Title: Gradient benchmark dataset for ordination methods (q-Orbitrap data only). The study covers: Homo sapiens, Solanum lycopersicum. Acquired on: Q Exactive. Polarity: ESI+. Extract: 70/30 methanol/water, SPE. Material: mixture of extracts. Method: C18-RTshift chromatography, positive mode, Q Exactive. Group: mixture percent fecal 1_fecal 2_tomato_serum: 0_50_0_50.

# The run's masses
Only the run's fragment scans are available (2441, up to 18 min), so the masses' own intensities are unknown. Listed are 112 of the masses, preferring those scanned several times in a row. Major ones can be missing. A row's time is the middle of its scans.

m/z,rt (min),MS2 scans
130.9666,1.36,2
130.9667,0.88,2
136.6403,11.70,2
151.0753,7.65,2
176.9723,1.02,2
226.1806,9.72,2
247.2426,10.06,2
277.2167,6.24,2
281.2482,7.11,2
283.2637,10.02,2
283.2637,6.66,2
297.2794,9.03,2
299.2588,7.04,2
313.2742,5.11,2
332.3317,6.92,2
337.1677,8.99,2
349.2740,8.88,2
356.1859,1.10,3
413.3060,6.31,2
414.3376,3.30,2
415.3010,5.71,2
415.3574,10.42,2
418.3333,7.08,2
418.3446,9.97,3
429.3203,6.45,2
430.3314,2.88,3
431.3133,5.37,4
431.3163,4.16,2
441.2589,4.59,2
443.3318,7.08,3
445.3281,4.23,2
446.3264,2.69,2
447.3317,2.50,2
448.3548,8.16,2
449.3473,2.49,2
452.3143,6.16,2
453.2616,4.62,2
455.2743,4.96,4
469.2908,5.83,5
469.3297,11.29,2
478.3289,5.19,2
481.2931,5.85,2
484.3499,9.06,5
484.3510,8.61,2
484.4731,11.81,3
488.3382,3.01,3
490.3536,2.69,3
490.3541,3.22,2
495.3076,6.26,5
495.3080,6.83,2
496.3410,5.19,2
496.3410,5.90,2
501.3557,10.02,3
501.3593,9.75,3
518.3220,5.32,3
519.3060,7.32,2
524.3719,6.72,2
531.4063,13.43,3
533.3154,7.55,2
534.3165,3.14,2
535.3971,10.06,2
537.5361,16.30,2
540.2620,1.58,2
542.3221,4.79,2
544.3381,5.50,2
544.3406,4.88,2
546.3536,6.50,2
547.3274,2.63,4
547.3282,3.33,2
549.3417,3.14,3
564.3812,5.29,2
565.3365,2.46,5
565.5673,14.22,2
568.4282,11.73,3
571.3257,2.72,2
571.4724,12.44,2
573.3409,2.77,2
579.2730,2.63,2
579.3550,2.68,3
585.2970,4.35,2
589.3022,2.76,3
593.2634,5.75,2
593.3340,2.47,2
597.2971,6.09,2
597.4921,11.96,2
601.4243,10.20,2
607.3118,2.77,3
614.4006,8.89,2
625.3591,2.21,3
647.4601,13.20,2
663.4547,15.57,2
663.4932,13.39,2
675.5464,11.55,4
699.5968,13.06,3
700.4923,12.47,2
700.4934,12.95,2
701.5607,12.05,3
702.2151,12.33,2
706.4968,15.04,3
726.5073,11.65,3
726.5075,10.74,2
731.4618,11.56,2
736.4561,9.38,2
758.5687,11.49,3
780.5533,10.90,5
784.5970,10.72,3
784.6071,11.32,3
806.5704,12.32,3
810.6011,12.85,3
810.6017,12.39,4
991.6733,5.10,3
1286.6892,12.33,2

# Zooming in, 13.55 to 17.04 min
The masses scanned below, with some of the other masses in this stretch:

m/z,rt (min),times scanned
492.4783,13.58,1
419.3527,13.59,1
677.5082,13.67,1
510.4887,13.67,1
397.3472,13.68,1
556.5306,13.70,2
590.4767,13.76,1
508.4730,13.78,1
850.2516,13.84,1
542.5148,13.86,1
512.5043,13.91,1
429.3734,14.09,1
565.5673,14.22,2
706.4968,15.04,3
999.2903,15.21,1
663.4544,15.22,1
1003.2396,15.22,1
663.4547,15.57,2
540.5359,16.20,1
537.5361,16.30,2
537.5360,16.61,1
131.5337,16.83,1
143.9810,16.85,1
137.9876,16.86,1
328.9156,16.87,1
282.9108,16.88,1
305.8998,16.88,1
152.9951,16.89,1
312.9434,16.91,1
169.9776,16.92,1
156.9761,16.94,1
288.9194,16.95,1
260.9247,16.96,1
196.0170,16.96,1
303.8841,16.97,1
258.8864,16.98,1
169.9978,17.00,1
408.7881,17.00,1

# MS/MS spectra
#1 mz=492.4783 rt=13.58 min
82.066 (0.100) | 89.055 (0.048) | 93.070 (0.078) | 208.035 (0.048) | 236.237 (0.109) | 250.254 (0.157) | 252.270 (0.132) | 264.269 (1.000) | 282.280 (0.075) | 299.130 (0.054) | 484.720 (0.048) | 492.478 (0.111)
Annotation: Lipid: Cer 18:1;O2/14:0 (C32H63NO3, [M+H-H2O]+).
Peak formulas, by exact mass:
- 82.066 C5H8N+
- 93.070 C7H9+
- 236.237 C16H30N+
- 250.254 C17H32N+
- 252.270 C17H34N+
- 264.269 C18H34N+
- 282.280 C18H36NO+
- 492.478 precursor

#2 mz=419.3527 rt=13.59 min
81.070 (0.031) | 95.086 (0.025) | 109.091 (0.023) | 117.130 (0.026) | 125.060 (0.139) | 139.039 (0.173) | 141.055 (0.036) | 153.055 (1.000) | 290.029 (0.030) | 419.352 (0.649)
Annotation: Best ion formula, uncertain: C27H47O3+. Estimated probability 0.86.
Peak formulas, by exact mass:
- 125.060 C7H9O2+
- 139.039 C7H7O3+
- 153.055 C8H9O3+
- 419.352 precursor

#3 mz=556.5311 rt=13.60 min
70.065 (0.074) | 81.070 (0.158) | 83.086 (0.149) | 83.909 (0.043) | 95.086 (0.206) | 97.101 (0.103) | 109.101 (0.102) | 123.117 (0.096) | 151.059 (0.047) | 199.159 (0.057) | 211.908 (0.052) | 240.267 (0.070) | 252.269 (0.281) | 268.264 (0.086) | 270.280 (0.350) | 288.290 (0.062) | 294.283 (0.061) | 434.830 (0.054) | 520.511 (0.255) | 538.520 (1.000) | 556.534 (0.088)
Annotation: Ion C34H70NO4+, likely [M+H]+ of C34H69NO4; structure open. Estimated probability 0.95.
Peak formulas, by exact mass:
- 70.065 C4H8N+
- 81.070 C6H9+
- 83.086 C6H11+
- 95.086 C7H11+
- 97.101 C7H13+
- 109.101 C8H13+
- 123.117 C9H15+
- 252.269 C17H34N+
- 268.264 C17H34NO+
- 270.280 C17H36NO+
- 288.290 C17H38NO2+
- 520.511 C34H66NO2+
- 538.520 C34H68NO3+
- 556.534 precursor

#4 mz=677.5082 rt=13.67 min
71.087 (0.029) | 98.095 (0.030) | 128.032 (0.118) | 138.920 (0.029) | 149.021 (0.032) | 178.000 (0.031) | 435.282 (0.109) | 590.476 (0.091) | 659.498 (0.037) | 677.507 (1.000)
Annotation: Ion C37H70N2NaO7+, likely [M+Na]+ of C37H70N2O7; structure open. Estimated probability 0.94.
Peak formulas, by exact mass:
- 71.087 C5H11+
- 128.032 C3H7NNaO3+
- 149.021 C6H6NaO3+
- 435.282 C22H40N2NaO5+
- 590.476 C34H65NNaO5+
- 659.498 C37H68N2NaO6+
- 677.507 precursor
Structure candidates for C37H70N2O7 [M+Na]+, most likely first:
- CC(C)CCCCCCCCCCCC(=O)OC(CCCCCCCCCCCC(C)C)CC(=O)NCC(=O)NC(CO)C(=O)O 0.50
- NAGlySer 15:0/17:0, CCCCCCCCCCCCCCC(=O)OC(CCCCCCCC)CCCCCCCC(=O)NCC(=O)NC(CO)C(=O)O 0.11
- CCCC(C)CCCCCCCCCC(CC(=O)NCC(=O)NC(CO)C(=O)O)OC(=O)CCCCCCCCCCCC(C)C 0.04
- something else 0.35

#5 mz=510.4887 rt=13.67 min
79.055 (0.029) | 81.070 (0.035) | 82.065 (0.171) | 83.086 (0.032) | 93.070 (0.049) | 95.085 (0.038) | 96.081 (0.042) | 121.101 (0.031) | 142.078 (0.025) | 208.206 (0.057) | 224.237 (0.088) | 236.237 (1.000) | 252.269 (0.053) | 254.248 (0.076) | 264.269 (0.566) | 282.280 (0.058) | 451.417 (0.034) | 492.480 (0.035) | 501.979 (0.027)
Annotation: ceramide; Cer 32:1;O2; C32H63NO3; [M+H]+.
Peak formulas, by exact mass:
- 82.065 C5H8N+
- 93.070 C7H9+
- 96.081 C6H10N+
- 208.206 C14H26N+
- 224.237 C15H30N+
- 236.237 C16H30N+
- 252.269 C17H34N+
- 254.248 C16H32NO+
- 264.269 C18H34N+
- 282.280 C18H36NO+

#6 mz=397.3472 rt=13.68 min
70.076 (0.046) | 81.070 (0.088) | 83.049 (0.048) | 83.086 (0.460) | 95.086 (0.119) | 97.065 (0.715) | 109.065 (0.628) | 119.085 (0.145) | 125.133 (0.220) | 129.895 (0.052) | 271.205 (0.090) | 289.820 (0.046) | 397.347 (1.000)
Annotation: The ion is C28H45O+. Estimated probability 1.00.
Peak formulas, by exact mass:
- 81.070 C6H9+
- 83.049 C5H7O+
- 83.086 C6H11+
- 95.086 C7H11+
- 97.065 C6H9O+
- 109.065 C7H9O+
- 119.085 C9H11+
- 125.133 C9H17+
- 397.347 precursor

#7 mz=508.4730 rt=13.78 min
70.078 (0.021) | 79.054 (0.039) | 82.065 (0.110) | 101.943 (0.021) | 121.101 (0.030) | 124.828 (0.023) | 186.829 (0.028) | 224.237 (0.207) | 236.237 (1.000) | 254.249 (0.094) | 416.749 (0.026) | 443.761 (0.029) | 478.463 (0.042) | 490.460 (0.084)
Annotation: Ion C32H62NO3+, likely [M+H]+ of C32H61NO3; structure open. Estimated probability 0.98.
Peak formulas, by exact mass:
- 82.065 C5H8N+
- 224.237 C15H30N+
- 236.237 C16H30N+
- 254.249 C16H32NO+
- 478.463 C31H60NO2+

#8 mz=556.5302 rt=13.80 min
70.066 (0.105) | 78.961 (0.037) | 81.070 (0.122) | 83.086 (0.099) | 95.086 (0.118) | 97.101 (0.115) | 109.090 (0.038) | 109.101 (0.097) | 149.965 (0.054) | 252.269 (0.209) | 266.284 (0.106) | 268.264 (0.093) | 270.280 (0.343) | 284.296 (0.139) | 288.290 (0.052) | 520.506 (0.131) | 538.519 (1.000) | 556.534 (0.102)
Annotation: Ion C34H70NO4+, likely [M+H]+ of C34H69NO4; structure open. Estimated probability 0.98.
Peak formulas, by exact mass:
- 70.066 C4H8N+
- 81.070 C6H9+
- 83.086 C6H11+
- 95.086 C7H11+
- 97.101 C7H13+
- 109.101 C8H13+
- 252.269 C17H34N+
- 266.284 C18H36N+
- 268.264 C17H34NO+
- 270.280 C17H36NO+
- 284.296 C18H38NO+
- 288.290 C17H38NO2+
- 538.519 C34H68NO3+
- 556.534 precursor

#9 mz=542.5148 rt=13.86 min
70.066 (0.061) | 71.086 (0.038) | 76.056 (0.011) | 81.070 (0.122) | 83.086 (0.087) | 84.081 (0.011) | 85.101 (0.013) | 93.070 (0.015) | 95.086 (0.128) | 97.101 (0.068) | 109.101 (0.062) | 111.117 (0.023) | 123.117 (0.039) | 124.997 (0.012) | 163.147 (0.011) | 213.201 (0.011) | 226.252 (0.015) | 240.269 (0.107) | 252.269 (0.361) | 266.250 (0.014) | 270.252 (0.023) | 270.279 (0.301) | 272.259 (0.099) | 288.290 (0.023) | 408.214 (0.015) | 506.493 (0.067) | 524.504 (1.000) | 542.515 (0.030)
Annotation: Ion C33H68NO4+, likely [M+H]+ of C33H67NO4; structure open. Estimated probability 0.96. Class: Sphingolipids.
Peak formulas, by exact mass:
- 70.066 C4H8N+
- 81.070 C6H9+
- 83.086 C6H11+
- 95.086 C7H11+
- 97.101 C7H13+
- 109.101 C8H13+
- 240.269 C16H34N+
- 252.269 C17H34N+
- 270.279 C17H36NO+
- 272.259 C16H34NO2+
- 506.493 C33H64NO2+
- 524.504 C33H66NO3+
- 542.515 precursor

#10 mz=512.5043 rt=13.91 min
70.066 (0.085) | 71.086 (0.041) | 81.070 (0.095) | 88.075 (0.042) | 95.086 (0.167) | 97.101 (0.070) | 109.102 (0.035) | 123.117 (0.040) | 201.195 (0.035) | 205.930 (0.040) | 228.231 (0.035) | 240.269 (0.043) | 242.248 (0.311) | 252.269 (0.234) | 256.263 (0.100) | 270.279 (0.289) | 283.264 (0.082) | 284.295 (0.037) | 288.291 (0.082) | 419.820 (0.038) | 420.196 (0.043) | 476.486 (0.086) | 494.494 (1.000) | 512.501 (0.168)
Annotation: Ion C32H66NO3+, likely [M+H]+ of C32H65NO3; structure open. Estimated probability 0.98. Class: Sphingolipids.
Peak formulas, by exact mass:
- 70.066 C4H8N+
- 71.086 C5H11+
- 81.070 C6H9+
- 88.075 C4H10NO+
- 95.086 C7H11+
- 97.101 C7H13+
- 240.269 C16H34N+
- 242.248 C15H32NO+
- 252.269 C17H34N+
- 256.263 C16H34NO+
- 270.279 C17H36NO+
- 283.264 C18H35O2+
- 288.291 C17H38NO2+
- 494.494 C32H64NO2+
- 512.501 precursor

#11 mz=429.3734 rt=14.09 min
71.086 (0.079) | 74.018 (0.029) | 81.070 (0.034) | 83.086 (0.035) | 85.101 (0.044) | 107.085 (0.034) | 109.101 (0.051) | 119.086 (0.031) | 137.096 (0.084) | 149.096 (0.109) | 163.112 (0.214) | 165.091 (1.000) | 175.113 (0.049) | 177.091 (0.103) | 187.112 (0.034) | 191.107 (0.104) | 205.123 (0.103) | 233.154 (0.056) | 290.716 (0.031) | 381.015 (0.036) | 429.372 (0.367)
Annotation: The ion is C29H49O2+. Estimated probability 0.98.
Peak formulas, by exact mass:
- 71.086 C5H11+
- 85.101 C6H13+
- 109.101 C8H13+
- 137.096 C9H13O+
- 149.096 C10H13O+
- 163.112 C11H15O+
- 165.091 C10H13O2+
- 175.113 C12H15O+
- 177.091 C11H13O2+
- 191.107 C12H15O2+
- 205.123 C13H17O2+
- 233.154 C15H21O2+
- 429.372 precursor
Structure candidates for C29H48O2 [M+H]+, most likely first:
- Cc1c(C)c2c(c(C)c1O)CCC(C)(C=CCC(C)CCCC(C)CCCC(C)C)O2 0.26
- something else 0.74

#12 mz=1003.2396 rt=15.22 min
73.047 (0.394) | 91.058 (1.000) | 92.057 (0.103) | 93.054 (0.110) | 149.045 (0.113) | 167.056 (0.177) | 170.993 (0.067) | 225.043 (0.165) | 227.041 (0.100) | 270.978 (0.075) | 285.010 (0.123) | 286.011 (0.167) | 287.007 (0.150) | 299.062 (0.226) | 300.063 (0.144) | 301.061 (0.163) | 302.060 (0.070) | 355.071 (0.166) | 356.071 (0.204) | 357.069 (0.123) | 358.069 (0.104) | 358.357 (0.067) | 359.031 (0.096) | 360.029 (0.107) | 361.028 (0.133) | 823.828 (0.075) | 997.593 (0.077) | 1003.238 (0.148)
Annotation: By mass alone: 149.045 C5H9O5+. Formula: undetermined. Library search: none.

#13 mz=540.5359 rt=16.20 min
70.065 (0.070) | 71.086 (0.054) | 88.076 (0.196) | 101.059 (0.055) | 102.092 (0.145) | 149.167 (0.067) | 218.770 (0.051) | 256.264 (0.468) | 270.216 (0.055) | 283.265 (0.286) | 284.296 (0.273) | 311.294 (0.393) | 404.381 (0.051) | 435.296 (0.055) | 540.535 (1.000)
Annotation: The ion is C34H70NO3+. Estimated probability 0.99.
Peak formulas, by exact mass:
- 70.065 C4H8N+
- 71.086 C5H11+
- 88.076 C4H10NO+
- 101.059 C5H9O2+
- 102.092 C5H12NO+
- 256.264 C16H34NO+
- 284.296 C18H38NO+
- 311.294 C20H39O2+
- 540.535 precursor

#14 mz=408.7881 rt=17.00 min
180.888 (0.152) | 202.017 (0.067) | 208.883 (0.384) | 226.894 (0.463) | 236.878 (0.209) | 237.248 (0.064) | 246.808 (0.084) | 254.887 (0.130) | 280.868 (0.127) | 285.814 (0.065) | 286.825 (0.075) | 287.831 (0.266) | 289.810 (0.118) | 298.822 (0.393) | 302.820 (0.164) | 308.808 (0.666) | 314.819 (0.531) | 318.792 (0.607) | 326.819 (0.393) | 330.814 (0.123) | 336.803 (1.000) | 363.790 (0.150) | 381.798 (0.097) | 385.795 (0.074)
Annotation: Likely inorganic or metal-containing ion. Estimated probability 0.80.

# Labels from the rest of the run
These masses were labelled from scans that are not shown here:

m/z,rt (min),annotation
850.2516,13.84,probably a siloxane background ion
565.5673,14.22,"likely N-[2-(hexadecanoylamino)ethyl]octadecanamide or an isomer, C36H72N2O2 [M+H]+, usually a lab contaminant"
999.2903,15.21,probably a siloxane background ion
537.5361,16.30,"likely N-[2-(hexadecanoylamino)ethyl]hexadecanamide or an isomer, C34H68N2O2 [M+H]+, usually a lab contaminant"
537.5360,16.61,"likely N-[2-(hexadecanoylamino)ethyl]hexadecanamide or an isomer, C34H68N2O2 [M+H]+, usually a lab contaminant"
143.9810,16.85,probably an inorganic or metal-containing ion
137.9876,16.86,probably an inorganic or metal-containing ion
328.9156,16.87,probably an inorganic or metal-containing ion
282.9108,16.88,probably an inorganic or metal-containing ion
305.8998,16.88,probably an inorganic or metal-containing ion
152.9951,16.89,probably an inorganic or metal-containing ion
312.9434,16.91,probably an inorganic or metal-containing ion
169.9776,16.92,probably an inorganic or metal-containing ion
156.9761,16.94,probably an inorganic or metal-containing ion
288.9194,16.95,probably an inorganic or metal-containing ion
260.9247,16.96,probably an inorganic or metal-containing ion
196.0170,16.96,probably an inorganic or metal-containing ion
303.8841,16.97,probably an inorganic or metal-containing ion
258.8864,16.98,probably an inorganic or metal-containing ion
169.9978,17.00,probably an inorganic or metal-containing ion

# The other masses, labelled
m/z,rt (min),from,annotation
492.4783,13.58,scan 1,"Cer 18:1;O2/14:0, C32H63NO3 [M+H-H2O]+"
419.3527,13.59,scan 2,tentatively C27H47O3+
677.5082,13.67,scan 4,probably C37H70N2O7 [M+Na]+
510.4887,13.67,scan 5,"Cer 32:1;O2, C32H63NO3 [M+H]+"
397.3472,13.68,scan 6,C28H45O+
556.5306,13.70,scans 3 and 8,probably C34H69NO4 [M+H]+
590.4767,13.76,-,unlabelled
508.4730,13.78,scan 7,probably C32H61NO3 [M+H]+
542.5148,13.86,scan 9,probably C33H67NO4 [M+H]+
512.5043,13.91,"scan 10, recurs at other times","probably C32H65NO3 [M+H]+ (perhaps background, or a peak's tail)"
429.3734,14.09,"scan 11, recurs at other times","C29H49O2+ (perhaps background, or a peak's tail)"
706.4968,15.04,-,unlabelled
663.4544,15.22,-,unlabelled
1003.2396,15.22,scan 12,unlabelled
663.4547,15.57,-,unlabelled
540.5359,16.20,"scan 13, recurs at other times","C34H70NO3+ (perhaps background, or a peak's tail)"
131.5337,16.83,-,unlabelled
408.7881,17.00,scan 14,probably an inorganic or metal-containing ion